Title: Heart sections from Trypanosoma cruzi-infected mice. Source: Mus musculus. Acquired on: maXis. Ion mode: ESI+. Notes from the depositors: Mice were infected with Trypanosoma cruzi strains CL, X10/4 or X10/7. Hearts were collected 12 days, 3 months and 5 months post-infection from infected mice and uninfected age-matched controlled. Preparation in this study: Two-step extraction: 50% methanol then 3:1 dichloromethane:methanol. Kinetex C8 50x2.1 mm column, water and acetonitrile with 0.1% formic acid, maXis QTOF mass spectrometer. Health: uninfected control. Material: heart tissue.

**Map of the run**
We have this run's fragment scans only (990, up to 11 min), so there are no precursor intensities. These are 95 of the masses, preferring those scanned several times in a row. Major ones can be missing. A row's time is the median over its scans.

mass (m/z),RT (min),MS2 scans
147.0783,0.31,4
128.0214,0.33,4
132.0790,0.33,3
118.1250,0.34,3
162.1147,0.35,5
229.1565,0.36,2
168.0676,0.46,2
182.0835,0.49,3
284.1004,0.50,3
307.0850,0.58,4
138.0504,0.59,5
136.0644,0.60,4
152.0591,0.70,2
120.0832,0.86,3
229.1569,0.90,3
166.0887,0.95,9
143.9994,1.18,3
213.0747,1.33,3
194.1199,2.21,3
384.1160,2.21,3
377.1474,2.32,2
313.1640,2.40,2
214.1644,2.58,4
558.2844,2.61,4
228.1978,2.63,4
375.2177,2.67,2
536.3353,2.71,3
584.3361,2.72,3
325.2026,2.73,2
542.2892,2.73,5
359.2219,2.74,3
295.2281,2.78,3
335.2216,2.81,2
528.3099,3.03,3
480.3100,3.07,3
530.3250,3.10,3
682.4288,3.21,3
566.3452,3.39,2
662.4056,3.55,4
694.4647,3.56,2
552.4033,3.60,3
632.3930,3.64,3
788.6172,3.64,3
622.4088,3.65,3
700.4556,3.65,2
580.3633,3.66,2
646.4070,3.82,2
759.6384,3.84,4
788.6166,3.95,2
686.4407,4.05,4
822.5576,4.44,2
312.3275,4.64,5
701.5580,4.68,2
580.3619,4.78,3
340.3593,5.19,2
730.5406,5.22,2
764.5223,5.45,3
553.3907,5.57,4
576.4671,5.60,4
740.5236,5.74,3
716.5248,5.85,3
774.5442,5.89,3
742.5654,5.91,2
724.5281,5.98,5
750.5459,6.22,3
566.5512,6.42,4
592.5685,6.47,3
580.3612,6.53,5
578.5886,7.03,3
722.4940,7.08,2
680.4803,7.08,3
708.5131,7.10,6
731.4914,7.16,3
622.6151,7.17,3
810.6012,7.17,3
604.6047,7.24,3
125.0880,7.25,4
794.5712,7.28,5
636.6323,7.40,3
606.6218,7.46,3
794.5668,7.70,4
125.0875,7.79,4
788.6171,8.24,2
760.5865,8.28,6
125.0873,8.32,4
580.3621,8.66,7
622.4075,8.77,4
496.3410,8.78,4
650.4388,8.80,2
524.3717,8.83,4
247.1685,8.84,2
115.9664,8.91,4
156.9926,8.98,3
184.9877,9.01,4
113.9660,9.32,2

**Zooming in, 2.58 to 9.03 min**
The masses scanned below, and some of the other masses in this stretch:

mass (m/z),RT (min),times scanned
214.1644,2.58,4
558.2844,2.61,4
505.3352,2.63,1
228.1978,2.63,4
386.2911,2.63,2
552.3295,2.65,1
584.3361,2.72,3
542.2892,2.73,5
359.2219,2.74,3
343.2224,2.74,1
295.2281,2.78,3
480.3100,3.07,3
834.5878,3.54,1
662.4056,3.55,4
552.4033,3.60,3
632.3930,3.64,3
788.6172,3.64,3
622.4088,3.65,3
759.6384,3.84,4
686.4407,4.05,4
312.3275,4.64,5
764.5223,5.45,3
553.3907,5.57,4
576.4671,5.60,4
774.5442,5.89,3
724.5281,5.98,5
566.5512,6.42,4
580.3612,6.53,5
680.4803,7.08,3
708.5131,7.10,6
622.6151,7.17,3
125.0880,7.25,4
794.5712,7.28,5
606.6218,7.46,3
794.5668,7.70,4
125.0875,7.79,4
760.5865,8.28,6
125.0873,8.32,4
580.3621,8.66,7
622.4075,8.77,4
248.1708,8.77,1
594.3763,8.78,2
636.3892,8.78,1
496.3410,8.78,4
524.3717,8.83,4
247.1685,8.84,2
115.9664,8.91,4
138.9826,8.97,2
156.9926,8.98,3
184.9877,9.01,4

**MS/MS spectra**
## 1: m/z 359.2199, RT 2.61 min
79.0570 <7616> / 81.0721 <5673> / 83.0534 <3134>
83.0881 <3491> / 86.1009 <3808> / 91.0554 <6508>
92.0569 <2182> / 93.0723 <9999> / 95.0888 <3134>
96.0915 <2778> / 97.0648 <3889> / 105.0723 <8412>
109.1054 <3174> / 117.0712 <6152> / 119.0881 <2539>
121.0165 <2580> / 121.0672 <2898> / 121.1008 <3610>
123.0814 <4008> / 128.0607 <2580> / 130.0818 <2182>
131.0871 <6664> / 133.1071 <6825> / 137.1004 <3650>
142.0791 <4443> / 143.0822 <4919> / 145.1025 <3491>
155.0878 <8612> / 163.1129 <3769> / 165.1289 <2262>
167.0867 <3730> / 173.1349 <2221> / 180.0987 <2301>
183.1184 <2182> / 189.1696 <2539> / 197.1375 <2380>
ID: C22H31O4+; most likely C22H30O4 as [M+H]+. No structure assigned. Some main peaks are unassigned, so the spectrum may be mixed.

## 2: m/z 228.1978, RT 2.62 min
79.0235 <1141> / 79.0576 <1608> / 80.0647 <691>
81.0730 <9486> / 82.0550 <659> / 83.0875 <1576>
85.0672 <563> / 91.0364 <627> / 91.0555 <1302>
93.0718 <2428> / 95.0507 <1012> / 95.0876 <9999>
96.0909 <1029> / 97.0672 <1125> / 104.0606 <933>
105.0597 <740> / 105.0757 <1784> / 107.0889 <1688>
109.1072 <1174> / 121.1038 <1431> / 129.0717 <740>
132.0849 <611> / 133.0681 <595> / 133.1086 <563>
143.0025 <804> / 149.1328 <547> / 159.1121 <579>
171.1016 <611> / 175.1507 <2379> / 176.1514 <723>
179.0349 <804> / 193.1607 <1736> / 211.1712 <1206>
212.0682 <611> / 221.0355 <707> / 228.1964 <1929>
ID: Losses from the precursor: NH3 to 211.1712, H2O + NH3 to 193.1607. Formula: undetermined. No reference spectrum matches.

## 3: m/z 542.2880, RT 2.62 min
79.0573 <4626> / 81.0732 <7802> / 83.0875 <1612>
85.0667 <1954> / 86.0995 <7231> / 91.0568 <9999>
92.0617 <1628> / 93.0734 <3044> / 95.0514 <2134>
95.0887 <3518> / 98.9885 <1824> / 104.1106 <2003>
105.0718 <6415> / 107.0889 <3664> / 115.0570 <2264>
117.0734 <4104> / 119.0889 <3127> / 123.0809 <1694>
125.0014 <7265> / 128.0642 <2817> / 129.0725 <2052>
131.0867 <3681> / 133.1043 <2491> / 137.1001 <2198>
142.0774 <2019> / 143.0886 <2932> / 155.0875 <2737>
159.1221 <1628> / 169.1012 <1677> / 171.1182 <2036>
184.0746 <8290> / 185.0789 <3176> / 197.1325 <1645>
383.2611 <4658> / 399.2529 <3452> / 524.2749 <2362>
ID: Low-mass fragments fit 171.1182 C13H15+, 169.1012 C13H13+, 131.0867 C10H11+. Formula: undetermined. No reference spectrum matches.

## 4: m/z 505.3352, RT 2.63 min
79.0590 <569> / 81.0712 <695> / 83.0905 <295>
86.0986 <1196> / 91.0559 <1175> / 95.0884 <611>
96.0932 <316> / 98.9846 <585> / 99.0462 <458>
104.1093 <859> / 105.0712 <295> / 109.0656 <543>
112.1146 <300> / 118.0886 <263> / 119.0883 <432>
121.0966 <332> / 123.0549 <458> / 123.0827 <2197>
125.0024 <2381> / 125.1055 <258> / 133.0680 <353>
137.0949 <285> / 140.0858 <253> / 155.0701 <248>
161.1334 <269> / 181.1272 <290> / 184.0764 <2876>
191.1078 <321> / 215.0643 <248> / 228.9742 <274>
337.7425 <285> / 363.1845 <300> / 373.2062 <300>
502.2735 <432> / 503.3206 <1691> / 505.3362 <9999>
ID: Low-mass fragments fit 161.1334 C12H17+, 121.0966 C4H13N2O2+, 109.0656 C7H9O+. Formula: undetermined. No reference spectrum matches.

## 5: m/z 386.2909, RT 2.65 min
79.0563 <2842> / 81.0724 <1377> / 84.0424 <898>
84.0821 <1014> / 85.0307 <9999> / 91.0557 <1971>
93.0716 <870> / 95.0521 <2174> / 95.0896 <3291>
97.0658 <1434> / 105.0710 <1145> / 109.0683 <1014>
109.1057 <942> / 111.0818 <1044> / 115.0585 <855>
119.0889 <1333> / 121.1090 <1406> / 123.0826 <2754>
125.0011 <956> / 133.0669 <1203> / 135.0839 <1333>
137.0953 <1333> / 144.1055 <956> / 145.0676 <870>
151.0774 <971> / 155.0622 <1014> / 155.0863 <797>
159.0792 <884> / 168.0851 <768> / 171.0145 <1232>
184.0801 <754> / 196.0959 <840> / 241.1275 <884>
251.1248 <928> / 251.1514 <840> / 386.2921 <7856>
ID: Best ion formula, uncertain: C21H40NO5+. Some main peaks are unassigned, so the spectrum may be mixed.

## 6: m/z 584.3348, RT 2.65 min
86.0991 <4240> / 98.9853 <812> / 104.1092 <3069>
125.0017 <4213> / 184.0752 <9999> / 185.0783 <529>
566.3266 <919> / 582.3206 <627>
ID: Tentatively the lipid LPC 22:6;O (C30H50NO8P, [M+H]+).
Assigned peaks: m/z 566.3266 C30H49NO7P+ loss of H2O | m/z 98.9853 H4O4P+

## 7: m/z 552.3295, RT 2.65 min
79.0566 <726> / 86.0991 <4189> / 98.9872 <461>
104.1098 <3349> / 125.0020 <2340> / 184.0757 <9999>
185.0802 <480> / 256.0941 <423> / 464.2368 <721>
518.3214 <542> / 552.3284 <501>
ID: Best ion formula, uncertain: C26H51NO9P+. A better scan would help confirm this.
Assigned peaks: m/z 552.3284 precursor | m/z 256.0941 C8H19NO6P+

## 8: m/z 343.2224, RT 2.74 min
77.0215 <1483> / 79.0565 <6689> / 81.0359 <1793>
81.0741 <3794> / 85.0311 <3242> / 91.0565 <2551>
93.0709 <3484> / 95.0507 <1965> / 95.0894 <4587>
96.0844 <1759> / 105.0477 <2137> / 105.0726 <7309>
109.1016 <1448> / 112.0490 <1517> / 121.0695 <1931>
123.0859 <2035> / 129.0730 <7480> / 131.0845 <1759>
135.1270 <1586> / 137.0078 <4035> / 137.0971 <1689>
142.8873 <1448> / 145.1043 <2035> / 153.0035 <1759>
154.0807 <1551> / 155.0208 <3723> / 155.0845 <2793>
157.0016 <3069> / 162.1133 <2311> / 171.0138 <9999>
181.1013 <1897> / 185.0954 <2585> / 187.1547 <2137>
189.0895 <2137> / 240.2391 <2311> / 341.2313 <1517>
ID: Low-mass fragments fit 162.1133 C7H16NO3+, 137.0971 C9H13O+, 109.1016 C8H13+, 93.0709 C7H9+. Formula: undetermined. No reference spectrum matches.

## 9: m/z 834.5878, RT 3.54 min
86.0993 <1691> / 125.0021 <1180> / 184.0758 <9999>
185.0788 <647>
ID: Tentatively the lipid PC 36:2;O3 (C44H84NO11P, [M+H]+).

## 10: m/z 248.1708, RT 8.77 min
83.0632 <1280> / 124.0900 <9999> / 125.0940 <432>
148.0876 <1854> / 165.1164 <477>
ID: The ion is C12H19N6+. The selected precursor is its M+1 isotope peak.

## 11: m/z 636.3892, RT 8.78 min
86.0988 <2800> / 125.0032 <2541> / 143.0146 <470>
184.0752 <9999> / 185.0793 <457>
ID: Best ion formula, uncertain: C31H59NO10P+.

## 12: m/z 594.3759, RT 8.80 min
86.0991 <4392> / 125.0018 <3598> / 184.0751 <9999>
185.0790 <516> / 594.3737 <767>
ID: Probably PC 21:1;O, C29H57NO9P, as [M]+.

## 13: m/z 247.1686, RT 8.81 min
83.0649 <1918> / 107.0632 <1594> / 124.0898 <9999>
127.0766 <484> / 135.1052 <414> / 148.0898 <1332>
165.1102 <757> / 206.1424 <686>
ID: Best ion formula, uncertain: C12H19N6+. A better scan would help confirm this. Some main peaks are unassigned, so the spectrum may be mixed.

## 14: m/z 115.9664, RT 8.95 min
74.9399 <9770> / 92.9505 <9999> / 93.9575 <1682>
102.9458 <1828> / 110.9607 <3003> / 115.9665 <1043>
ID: Reads as inorganic or metal-containing ion.

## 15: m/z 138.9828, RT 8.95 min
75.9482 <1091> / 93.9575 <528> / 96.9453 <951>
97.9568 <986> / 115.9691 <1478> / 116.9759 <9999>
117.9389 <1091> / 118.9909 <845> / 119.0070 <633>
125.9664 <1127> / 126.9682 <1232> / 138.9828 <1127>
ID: Reads as inorganic or metal-containing ion.

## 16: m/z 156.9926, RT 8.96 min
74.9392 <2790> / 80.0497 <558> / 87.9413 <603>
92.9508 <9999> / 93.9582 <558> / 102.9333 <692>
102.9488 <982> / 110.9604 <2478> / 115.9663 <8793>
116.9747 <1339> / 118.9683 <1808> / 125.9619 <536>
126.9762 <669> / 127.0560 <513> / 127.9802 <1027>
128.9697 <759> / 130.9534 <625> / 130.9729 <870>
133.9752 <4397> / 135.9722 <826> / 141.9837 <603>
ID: Reads as inorganic or metal-containing ion.

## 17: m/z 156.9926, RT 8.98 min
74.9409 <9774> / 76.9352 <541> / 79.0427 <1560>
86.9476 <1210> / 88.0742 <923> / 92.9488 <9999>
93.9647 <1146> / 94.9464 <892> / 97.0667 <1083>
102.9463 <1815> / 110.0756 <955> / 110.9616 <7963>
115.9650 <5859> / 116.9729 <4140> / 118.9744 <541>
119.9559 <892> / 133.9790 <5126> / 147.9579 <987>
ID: Reads as inorganic or metal-containing ion.

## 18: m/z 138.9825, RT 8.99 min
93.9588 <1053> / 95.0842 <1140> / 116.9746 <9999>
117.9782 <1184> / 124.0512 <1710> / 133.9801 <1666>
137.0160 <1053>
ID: Reads as inorganic or metal-containing ion. A better scan would help confirm this.

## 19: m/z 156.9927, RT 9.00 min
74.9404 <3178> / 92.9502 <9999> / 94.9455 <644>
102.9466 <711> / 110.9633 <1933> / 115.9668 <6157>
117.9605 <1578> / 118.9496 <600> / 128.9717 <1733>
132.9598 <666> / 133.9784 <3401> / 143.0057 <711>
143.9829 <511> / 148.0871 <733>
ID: Reads as inorganic or metal-containing ion.

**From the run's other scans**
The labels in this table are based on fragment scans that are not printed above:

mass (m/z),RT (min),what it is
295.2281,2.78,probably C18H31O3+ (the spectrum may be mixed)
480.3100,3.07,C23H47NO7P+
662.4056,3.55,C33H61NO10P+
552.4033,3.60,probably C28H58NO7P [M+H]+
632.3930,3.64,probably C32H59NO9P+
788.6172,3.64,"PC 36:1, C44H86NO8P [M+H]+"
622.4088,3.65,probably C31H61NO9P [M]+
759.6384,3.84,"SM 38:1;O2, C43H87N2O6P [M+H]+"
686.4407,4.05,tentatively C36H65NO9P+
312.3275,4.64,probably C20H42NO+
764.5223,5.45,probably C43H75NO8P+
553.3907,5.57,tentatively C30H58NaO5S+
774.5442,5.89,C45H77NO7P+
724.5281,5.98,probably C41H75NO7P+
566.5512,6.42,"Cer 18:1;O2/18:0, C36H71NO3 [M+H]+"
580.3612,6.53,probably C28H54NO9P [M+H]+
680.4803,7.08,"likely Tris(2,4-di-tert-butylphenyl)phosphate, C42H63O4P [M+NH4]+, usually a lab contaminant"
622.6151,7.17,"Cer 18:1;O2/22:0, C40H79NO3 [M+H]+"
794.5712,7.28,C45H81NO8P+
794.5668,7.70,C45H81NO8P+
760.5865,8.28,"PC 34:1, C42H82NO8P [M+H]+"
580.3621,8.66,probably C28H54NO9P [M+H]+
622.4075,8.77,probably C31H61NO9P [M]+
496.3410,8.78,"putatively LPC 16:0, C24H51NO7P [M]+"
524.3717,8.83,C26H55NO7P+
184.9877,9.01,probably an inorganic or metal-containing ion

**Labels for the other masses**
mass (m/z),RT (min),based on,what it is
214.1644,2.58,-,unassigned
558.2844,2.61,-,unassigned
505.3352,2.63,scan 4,unassigned
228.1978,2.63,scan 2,unassigned
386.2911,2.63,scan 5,tentatively C21H40NO5+ (the spectrum may be mixed)
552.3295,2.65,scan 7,tentatively C26H51NO9P+
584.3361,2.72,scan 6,"tentatively LPC 22:6;O, C30H50NO8P [M+H]+"
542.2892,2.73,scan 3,unassigned
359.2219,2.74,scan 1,probably C22H30O4 [M+H]+ (the spectrum may be mixed)
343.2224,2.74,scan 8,unassigned
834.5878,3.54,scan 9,"tentatively PC 36:2;O3, C44H84NO11P [M+H]+"
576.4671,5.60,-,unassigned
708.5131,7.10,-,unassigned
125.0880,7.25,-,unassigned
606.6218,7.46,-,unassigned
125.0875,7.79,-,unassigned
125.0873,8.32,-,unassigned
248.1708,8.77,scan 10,perhaps an isotope peak of C12H19N6+
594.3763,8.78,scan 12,"likely PC 21:1;O, C29H57NO9P [M]+"
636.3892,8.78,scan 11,tentatively C31H59NO10P+
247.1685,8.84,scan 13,tentatively C12H19N6+ (the spectrum may be mixed)
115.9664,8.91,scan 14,probably an inorganic or metal-containing ion
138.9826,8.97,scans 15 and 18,probably an inorganic or metal-containing ion
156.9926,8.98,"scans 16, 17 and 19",probably an inorganic or metal-containing ion